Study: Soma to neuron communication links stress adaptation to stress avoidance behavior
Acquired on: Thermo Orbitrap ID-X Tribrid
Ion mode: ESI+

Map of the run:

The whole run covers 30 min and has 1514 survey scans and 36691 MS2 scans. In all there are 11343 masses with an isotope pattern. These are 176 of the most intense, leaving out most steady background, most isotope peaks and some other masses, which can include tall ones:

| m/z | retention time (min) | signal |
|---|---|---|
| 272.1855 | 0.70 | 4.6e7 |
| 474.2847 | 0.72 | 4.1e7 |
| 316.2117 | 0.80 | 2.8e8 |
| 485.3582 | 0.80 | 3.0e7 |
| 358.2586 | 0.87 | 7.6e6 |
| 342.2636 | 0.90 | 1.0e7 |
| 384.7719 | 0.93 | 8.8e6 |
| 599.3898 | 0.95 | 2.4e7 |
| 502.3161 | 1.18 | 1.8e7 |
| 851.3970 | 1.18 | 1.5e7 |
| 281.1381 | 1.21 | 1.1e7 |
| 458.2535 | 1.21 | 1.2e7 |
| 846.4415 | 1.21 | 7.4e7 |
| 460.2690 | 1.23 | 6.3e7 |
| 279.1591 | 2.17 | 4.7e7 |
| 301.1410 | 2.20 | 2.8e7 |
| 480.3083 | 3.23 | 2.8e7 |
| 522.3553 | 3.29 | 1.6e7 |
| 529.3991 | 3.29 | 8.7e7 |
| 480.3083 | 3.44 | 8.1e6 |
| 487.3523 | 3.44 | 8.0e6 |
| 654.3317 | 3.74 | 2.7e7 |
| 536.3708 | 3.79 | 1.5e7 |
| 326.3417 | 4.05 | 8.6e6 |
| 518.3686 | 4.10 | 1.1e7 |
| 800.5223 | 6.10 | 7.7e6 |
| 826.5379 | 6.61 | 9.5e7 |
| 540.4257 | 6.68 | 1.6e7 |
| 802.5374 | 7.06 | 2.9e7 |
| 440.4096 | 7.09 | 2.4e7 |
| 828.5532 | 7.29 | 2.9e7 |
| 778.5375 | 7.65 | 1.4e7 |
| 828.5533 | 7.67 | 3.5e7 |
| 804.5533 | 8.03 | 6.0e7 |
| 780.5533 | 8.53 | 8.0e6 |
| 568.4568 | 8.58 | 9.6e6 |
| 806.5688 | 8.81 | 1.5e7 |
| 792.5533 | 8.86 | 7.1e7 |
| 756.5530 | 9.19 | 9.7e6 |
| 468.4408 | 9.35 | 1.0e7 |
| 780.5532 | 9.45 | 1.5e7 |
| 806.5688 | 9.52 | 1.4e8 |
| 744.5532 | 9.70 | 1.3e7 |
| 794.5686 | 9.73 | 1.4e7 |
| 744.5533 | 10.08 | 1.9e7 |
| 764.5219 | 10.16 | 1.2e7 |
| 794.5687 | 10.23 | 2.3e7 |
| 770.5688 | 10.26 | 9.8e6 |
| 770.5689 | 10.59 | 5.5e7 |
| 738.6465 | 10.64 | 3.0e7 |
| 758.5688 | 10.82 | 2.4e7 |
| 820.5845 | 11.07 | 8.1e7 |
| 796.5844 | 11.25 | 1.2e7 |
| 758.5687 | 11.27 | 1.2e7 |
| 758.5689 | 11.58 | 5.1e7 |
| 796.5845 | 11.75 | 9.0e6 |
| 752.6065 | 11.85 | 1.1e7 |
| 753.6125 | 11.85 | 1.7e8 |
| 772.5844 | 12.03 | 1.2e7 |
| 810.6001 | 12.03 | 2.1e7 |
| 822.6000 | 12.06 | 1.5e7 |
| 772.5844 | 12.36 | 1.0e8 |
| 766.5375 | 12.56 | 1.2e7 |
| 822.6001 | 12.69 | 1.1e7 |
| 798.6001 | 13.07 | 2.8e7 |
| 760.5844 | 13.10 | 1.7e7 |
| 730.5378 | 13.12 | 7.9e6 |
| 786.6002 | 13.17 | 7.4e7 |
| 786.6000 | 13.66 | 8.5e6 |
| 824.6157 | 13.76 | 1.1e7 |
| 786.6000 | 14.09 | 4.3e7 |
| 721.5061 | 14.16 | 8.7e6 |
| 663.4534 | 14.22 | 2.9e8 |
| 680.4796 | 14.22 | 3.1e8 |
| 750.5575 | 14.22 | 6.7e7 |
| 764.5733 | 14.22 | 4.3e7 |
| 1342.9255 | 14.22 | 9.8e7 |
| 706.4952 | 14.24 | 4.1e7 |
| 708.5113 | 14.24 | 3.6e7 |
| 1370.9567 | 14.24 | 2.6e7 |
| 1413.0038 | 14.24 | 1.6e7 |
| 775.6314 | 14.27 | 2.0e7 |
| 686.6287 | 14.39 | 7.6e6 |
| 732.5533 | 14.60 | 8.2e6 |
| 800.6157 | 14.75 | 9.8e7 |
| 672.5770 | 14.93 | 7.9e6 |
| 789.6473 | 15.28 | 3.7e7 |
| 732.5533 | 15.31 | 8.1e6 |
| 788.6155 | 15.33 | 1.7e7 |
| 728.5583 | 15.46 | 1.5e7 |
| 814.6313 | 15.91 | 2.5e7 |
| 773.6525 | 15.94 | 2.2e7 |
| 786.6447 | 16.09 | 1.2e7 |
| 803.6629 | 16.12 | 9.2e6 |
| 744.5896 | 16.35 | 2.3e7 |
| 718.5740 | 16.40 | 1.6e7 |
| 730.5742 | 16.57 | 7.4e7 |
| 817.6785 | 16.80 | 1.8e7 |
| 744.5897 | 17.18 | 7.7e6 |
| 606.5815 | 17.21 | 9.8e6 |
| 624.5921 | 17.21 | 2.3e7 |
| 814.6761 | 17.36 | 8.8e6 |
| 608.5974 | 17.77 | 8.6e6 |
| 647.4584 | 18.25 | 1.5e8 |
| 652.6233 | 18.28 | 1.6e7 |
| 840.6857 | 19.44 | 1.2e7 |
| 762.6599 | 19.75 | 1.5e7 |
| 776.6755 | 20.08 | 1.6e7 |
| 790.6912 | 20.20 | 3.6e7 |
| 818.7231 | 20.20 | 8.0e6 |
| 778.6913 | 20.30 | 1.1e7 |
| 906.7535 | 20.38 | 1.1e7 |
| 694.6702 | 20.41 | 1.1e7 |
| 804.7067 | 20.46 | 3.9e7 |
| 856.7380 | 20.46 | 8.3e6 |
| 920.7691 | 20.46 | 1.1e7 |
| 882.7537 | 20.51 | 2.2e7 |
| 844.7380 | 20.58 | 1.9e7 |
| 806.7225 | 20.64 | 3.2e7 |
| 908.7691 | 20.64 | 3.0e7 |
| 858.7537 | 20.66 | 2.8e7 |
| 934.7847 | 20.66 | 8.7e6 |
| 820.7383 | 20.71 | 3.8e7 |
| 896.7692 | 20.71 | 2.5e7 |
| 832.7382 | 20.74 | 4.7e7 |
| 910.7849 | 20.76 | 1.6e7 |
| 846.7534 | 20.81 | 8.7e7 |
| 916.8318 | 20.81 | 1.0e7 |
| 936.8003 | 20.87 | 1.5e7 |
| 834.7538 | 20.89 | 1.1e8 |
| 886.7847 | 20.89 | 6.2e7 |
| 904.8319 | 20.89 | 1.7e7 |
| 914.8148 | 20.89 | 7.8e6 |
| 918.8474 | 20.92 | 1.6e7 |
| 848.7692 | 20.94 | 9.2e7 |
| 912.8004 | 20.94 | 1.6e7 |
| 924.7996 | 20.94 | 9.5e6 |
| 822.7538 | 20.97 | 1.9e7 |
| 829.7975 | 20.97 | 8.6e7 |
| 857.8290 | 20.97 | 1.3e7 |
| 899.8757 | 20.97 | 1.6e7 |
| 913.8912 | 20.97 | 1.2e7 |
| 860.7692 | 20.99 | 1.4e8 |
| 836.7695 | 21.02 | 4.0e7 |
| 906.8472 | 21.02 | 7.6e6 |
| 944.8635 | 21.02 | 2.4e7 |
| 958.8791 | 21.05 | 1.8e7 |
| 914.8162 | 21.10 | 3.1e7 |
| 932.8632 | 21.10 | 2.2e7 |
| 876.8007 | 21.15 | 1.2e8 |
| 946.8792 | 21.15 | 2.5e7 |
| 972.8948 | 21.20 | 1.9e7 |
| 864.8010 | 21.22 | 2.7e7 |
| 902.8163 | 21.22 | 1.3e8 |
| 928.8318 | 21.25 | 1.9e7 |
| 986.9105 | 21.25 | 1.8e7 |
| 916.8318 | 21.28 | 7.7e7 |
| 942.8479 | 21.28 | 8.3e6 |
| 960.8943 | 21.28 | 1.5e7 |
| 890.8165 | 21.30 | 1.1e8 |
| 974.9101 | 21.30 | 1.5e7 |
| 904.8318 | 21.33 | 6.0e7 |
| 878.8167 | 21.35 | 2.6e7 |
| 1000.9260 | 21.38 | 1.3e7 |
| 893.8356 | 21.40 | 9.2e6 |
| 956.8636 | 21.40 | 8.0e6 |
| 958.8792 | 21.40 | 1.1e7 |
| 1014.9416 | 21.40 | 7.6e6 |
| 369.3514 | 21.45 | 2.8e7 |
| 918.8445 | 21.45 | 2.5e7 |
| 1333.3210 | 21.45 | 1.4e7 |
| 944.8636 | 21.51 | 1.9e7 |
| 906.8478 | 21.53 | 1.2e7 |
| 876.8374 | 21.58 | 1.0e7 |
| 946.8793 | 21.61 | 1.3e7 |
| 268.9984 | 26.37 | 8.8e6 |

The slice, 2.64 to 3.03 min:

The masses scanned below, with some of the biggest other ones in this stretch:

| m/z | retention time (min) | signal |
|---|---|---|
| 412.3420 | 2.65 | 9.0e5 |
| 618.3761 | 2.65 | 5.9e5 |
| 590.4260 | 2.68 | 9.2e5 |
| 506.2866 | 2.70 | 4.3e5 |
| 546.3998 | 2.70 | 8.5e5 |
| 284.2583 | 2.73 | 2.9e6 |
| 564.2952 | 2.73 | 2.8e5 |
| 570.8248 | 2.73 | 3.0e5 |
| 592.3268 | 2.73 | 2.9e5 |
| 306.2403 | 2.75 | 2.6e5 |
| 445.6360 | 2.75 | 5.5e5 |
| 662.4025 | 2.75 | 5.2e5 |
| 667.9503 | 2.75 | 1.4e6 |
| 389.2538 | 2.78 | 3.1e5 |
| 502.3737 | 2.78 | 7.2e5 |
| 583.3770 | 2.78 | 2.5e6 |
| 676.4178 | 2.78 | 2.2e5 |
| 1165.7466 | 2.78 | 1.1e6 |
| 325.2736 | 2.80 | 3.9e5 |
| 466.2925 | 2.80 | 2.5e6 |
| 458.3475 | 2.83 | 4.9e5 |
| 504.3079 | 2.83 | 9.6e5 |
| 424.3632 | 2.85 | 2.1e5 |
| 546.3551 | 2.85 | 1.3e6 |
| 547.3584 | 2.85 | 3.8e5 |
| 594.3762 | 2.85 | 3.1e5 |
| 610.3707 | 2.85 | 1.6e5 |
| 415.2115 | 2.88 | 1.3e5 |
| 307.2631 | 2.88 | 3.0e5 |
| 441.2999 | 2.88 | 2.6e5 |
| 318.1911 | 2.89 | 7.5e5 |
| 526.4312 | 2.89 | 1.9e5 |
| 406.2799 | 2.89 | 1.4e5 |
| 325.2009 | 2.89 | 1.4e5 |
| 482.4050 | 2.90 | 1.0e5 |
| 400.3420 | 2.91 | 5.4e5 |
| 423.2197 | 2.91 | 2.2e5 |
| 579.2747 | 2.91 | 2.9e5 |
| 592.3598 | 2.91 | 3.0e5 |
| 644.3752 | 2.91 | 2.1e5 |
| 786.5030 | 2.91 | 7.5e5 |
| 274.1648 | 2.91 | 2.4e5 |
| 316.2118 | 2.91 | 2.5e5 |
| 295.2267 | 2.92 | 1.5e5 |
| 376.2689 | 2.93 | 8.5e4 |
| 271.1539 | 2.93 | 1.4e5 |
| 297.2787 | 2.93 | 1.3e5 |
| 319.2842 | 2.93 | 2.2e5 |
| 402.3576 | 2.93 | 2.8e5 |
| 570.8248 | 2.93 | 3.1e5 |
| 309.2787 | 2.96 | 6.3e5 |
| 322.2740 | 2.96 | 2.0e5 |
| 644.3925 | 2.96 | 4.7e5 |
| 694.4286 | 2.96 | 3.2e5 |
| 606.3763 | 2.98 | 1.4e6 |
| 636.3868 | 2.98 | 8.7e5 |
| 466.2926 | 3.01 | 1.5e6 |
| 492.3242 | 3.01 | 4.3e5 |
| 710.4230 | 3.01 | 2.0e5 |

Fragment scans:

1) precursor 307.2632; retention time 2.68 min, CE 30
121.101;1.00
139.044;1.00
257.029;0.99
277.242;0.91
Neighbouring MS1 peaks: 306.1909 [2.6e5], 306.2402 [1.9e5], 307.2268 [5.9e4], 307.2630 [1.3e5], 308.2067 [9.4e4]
The ion is C20H35O2+. A better scan would help confirm this. Some main peaks are unassigned, so the spectrum may be mixed. The spectrum may be mixed.

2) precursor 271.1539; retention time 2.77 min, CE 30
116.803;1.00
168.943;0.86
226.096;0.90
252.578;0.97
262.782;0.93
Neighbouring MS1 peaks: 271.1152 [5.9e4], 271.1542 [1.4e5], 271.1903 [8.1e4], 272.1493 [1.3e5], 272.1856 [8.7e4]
Tentative composition C14H23O5+. This ion alone may not settle the call. Some main peaks are unassigned, so the spectrum may be mixed. The spectrum may be mixed.

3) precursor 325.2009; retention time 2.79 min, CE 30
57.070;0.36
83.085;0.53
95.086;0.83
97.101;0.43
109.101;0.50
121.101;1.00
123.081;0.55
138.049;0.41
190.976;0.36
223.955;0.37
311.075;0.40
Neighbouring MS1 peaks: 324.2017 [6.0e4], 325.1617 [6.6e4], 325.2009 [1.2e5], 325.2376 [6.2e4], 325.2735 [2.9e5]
Tentative composition C18H29O5+. A better scan would help confirm this. The spectrum may be mixed.
Possible structures for C18H28O5 [M+H]+ (probability): Hymeglusin, CC(=CC(=O)O)C=C(C)CC(C)CCCCC1OC(=O)C1CO: 0.24; CC(C)=CCCC(C)=CCCC(C)=CCOC(C(=O)O)C(=O)O: 0.06; not listed: 0.70
Annotated peaks: 57.070 C4H9+; 83.085 C6H11+; 95.086 C7H11+; 97.101 C7H13+; 109.101 C8H13+; 121.101 C9H13+; 123.081 C8H11O+

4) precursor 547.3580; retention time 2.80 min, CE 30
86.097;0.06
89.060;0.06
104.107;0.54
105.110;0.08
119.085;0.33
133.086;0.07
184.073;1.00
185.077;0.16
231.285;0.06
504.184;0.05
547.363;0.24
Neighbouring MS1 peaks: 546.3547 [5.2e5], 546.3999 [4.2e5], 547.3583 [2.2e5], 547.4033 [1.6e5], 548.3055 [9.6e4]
Tentatively the lipid LPC 20:3 (C28H52NO7P, [M+H]+). The selected precursor is its M+1 isotope peak. The spectrum may be mixed.

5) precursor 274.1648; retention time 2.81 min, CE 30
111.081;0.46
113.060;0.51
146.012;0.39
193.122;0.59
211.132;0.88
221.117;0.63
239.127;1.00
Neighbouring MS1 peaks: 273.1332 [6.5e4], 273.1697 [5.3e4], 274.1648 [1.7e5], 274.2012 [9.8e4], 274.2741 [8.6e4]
Likely formula C13H20O5 ([M+NH4]+, ion C13H24NO5+).
Annotated peaks: 111.081 C7H11O+; 113.060 C6H9O2+; 193.122 C12H17O2+; 211.132 C12H19O3+ loss of CH5NO2; 221.117 C13H17O3+ loss of 2 H2O + NH3; 239.127 C13H19O4+ loss of H2O + NH3

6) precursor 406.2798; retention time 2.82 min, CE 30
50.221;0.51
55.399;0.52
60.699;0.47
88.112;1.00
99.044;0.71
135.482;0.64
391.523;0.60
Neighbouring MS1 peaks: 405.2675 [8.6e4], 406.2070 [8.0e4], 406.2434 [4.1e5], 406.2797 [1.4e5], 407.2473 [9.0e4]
Tentative composition C20H40NO7+. This ion alone may not settle the call. Some main peaks are unassigned, so the spectrum may be mixed. The spectrum may be mixed.

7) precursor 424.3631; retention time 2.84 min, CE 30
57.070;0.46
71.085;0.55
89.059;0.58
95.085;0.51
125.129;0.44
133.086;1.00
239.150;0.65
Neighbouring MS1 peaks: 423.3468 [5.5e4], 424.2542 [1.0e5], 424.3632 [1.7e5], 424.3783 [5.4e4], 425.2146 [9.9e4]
[M+NH4]+ of C22H46O6; probably Laureth-5, CCCCCCCCCCCCOCCOCCOCCOCCOCCO or a near isomer. Likely class: Organooxygen compounds. The spectrum may be mixed.
Possible structures for C22H46O6 [M+NH4]+ (probability): Laureth-5, CCCCCCCCCCCCOCCOCCOCCOCCOCCO: 0.29; CCCCCCCCCCC(C)OCCOCCOCCOCCOCCO: 0.17; not listed: 0.54
Annotated peaks: 57.070 C4H9+; 71.085 C5H11+; 95.085 C7H11+

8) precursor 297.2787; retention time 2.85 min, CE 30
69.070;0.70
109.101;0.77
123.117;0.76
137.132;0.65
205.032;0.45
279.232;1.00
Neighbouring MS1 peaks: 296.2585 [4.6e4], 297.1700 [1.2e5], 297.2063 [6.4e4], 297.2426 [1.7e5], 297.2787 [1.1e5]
Tentative composition C19H37O2+. The spectrum may be mixed.
Possible structures for C19H36O2 [M+H]+ (probability): 2-acetoxy-12-heptadecene, CCCCC=CCCCCCCCCCC(C)OC(C)=O: 0.10; COCC(CCC1CCCCC1)(COC)C1CCCCC1: 0.04; not listed: 0.86
Annotated peaks: 69.070 C5H9+; 109.101 C8H13+; 123.117 C9H15+; 137.132 C10H17+

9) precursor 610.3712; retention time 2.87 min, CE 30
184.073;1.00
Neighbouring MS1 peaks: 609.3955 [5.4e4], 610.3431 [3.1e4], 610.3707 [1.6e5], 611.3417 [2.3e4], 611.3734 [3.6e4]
Tentatively the lipid PC 21:1;O2 (C29H56NO10P, [M+H]+).
Annotated peaks: 184.073 C5H15NO4P+

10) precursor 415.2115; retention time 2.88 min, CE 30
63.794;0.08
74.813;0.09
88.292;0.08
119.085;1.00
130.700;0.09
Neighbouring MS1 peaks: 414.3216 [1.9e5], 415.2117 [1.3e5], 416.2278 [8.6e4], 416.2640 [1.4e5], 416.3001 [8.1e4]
The ion is C24H31O6+. A better scan would help confirm this.
Possible structures (probability): Schizandrin, COc1cc2c(c(OC)c1OC)-c1c(cc(OC)c(OC)c1OC)CC(C)(O)C(C)C2 as [M+H-H2O]+: 0.21; Dimethyldibenzylidene sorbitol, Cc1ccc(C2OC3COC(c4ccc(C)c(C)c4)OC3C(C(O)CO)O2)cc1C as [M+H]+: 0.05; CCc1ccc(C2OC3COC(c4ccc(CC)cc4)OC3C(C(O)CO)O2)cc1 as [M+H]+: 0.03; not listed: 0.71
Annotated peaks: 119.085 C9H11+

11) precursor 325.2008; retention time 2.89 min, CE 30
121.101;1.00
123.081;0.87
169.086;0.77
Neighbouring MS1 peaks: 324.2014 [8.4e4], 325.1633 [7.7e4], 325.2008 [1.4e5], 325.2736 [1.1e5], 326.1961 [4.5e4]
The ion is C18H29O5+.
Possible structures for C18H28O5 [M+H]+ (probability): C=C(C)OC1OC2OC3(C)CCC4C(C)CCC(C1C)C24OO3: 0.04; CC(=O)CC1OC2OC3(C)CCC4C(C)CCC(C1C)C24OO3: 0.04; C=CCCCC1COCC1OC(=O)CC(C(=O)O)C1CCCC1: 0.03; not listed: 0.89
Annotated peaks: 121.101 C9H13+; 123.081 C8H11O+; 169.086 C9H13O3+

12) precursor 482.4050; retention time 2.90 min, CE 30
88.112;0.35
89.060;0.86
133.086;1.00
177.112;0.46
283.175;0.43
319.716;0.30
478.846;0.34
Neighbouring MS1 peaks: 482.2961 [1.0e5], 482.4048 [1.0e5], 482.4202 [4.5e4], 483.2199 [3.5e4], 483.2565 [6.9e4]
The ion is C25H56NO7+. Likely class: Organooxygen compounds.
Annotated peaks: 283.175 C12H27O7+

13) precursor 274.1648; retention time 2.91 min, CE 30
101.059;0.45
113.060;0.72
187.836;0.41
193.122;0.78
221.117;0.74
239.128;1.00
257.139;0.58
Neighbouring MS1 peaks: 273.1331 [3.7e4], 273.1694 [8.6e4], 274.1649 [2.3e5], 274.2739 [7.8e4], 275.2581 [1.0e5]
Likely formula C13H20O5 ([M+NH4]+, ion C13H24NO5+).
Annotated peaks: 101.059 C5H9O2+; 113.060 C6H9O2+; 193.122 C12H17O2+; 221.117 C13H17O3+ loss of 2 H2O + NH3; 239.128 C13H19O4+ loss of H2O + NH3; 257.139 C13H21O5+ loss of NH3

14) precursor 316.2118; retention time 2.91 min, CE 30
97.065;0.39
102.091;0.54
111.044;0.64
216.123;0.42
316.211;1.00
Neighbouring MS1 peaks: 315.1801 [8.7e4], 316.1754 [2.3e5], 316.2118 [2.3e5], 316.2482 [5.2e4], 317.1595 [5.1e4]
Tentative composition C16H30NO5+. The spectrum may be mixed.
Possible structures for C16H29NO5 [M+H]+ (probability): COC(=O)CCC(=O)OCCN1C(C)(C)CC(O)CC1(C)C: 0.18; not listed: 0.82
Annotated peaks: 97.065 C6H9O+; 102.091 C5H12NO+; 111.044 C6H7O2+; 216.123 C10H18NO4+; 316.211 C16H30NO5+ precursor

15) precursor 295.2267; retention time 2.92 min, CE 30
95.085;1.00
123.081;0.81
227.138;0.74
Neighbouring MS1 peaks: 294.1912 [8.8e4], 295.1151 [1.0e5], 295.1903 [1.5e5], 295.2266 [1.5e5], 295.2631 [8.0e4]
The ion is C18H31O3+.
Possible structures for C18H30O3 [M+H]+ (probability): CCCCC(C)CC1(CC)C=C(CC)C(=CC(=O)OC)O1: 0.05; CCCCC(CC)CC1(C)C=C(CC)C(=CC(=O)OC)O1: 0.04; 2-[3-ethyl-5-(4-ethyl-2-methylheptyl)furan-2-yl]acetic acid, CCCC(CC)CC(C)Cc1cc(CC)c(CC(=O)O)o1: 0.03; not listed: 0.88
Annotated peaks: 95.085 C7H11+; 123.081 C8H11O+

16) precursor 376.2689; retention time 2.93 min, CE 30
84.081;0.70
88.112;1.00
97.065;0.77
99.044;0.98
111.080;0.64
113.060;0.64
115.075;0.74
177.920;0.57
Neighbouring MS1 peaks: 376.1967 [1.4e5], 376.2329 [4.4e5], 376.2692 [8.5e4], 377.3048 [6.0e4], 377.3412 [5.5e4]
Tentative composition C19H38NO6+. The spectrum may be mixed.
Annotated peaks: 84.081 C5H10N+; 88.112 C5H14N+; 97.065 C6H9O+; 99.044 C5H7O2+; 111.080 C7H11O+; 113.060 C6H9O2+; 115.075 C6H11O2+

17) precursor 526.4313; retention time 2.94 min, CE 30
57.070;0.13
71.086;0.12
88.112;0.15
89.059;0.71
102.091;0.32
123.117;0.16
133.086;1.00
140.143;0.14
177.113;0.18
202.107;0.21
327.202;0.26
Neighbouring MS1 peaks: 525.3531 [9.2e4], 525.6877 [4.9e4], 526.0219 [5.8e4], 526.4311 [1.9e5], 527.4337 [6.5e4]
The ion is C27H60NO8+.
Annotated peaks: 57.070 C4H9+; 71.086 C5H11+; 123.117 C9H15+; 202.107 C9H16NO4+; 327.202 C14H31O8+

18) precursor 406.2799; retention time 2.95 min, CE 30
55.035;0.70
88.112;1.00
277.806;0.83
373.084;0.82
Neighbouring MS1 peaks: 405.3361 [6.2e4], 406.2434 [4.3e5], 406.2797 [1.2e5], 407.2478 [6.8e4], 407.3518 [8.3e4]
Tentative composition C20H40NO7+. A better scan would help confirm this. Some main peaks are unassigned, so the spectrum may be mixed. The spectrum may be mixed.

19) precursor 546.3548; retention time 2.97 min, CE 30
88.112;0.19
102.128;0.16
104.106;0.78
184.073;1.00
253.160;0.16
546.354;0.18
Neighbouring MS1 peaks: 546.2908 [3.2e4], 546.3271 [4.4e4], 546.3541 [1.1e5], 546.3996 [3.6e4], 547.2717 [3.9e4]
Probably LPC 20:3, C28H52NO7P, as [M+H]+. The spectrum may be mixed.
Annotated peaks: 88.112 C5H14N+; 102.128 C6H16N+; 104.106 C5H14NO+; 184.073 C5H15NO4P+; 546.354 C28H53NO7P+ precursor

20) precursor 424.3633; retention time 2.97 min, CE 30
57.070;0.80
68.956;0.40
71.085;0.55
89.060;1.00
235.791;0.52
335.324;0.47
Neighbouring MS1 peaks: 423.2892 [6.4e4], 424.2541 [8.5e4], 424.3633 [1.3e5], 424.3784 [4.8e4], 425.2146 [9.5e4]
[M+NH4]+ of C22H46O6; probably Laureth-5, CCCCCCCCCCCCOCCOCCOCCOCCOCCO or a near isomer. The spectrum may be mixed.
Annotated peaks: 57.070 C4H9+; 71.085 C5H11+

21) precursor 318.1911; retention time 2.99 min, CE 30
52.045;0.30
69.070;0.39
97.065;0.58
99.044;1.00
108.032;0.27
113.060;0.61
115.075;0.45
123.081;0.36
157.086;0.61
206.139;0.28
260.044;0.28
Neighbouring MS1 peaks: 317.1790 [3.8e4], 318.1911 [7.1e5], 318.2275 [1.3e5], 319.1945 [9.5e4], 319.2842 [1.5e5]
Tentative composition C15H28NO6+.
Annotated peaks: 69.070 C5H9+; 97.065 C6H9O+; 99.044 C5H7O2+; 113.060 C6H9O2+; 115.075 C6H11O2+; 123.081 C8H11O+; 157.086 C8H13O3+; 206.139 C9H20NO4+

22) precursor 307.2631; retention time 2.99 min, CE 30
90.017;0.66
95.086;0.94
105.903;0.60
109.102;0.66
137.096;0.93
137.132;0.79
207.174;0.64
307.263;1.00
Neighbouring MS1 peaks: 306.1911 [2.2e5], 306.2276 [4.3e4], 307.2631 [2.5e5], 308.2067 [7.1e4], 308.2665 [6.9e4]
The ion is C20H35O2+.
Possible structures for C20H34O2 [M+H]+ (probability): C=CC(C)(CCC=C(C)C)OC=CC(C)(O)CCC=C(C)C: 0.10; 3,7-dimethylocta-1,6-dien-3-yl 3,7-dimethyloct-6-enoate, C=CC(C)(CCC=C(C)C)OC(=O)CC(C)CCC=C(C)C: 0.03; not listed: 0.87
Annotated peaks: 95.086 C7H11+; 109.102 C8H13+; 137.096 C9H13O+; 137.132 C10H17+; 207.174 C14H23O+; 307.263 C20H35O2+ precursor

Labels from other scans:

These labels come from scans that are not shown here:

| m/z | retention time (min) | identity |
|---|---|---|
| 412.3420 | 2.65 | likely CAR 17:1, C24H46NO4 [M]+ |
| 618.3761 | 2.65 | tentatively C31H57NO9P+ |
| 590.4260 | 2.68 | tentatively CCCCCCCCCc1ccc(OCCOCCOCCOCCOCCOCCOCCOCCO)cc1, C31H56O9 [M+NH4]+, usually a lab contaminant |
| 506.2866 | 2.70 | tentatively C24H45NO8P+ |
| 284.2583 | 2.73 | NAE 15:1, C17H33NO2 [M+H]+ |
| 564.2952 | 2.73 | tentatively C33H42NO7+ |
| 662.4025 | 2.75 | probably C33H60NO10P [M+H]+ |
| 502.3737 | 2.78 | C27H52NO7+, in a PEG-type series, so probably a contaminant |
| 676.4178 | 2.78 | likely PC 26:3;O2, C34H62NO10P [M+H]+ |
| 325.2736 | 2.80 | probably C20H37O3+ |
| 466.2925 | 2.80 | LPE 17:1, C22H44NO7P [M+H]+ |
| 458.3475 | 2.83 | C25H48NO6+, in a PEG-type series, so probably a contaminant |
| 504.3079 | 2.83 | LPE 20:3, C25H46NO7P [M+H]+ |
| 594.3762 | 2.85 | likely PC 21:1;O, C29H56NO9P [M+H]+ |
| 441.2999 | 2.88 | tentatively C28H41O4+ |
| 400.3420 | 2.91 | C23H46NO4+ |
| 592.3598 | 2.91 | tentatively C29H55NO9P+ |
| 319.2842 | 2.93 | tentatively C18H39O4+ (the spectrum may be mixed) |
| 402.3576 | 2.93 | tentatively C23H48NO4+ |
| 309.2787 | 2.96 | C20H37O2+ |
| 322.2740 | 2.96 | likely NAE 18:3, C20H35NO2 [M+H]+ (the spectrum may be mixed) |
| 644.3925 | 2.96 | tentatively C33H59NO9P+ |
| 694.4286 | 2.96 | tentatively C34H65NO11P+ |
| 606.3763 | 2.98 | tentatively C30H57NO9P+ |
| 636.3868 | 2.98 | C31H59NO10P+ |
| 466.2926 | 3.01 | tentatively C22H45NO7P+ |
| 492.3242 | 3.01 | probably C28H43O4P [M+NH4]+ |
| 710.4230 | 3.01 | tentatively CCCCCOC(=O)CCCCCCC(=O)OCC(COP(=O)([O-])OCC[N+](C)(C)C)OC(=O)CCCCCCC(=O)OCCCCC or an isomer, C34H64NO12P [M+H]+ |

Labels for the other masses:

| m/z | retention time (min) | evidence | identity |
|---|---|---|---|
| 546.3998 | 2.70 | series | likely an ethoxylated polymer, one of a series with steps of C2H4O |
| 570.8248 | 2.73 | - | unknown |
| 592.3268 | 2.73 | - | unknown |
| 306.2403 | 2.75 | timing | probably [M+Na]+ of the molecule that gives 284.2583 (NAE 15:1) |
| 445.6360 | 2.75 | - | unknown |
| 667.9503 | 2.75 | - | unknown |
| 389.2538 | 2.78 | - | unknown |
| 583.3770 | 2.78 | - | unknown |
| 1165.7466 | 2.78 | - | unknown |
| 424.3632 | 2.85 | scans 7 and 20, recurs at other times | likely Laureth-5 or an isomer, C22H46O6 [M+NH4]+ (the spectrum may be mixed), usually a lab contaminant (perhaps background, or a peak's tail) |
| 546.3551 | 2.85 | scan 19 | likely LPC 20:3, C28H52NO7P [M+H]+ (the spectrum may be mixed) |
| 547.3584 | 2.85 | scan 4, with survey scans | probably an isotope peak of 546.3551 |
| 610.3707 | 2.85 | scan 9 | tentatively PC 21:1;O2, C29H56NO10P [M+H]+ |
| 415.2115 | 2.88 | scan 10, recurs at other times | probably C24H31O6+ (perhaps background, or a peak's tail) |
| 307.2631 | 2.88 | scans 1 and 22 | probably C20H35O2+ (the spectrum may be mixed) |
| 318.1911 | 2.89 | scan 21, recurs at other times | tentatively C15H28NO6+ (perhaps background, or a peak's tail) |
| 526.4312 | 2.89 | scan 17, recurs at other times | C27H60NO8+ (perhaps background, or a peak's tail) |
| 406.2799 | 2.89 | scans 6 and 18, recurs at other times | tentatively C20H40NO7+ (the spectrum may be mixed) (perhaps background, or a peak's tail) |
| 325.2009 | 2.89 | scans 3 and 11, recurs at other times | tentatively C18H29O5+ (the spectrum may be mixed) (perhaps background, or a peak's tail) |
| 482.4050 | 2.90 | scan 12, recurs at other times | C25H56NO7+ (perhaps background, or a peak's tail) |
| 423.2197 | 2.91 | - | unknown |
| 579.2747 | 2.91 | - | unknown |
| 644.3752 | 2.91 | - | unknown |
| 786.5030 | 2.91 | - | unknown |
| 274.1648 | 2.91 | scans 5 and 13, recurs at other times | probably C13H20O5 [M+NH4]+ (perhaps background, or a peak's tail) |
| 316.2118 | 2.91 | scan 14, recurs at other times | tentatively C16H30NO5+ (the spectrum may be mixed) (perhaps background, or a peak's tail) |
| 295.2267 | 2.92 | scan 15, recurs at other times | C18H31O3+ (perhaps background, or a peak's tail) |
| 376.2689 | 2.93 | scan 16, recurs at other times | tentatively C19H38NO6+ (the spectrum may be mixed) (perhaps background, or a peak's tail) |
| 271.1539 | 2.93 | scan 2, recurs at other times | tentatively C14H23O5+ (the spectrum may be mixed) (perhaps background, or a peak's tail) |
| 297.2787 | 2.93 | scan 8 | tentatively C19H37O2+ (the spectrum may be mixed) |
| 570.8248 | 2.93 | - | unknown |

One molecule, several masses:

- At 2.73 min, 2 masses probably come from one molecule, NAE 15:1 (C17H33NO2): 284.2583 [M+H]+ and 306.2403 [M+Na]+.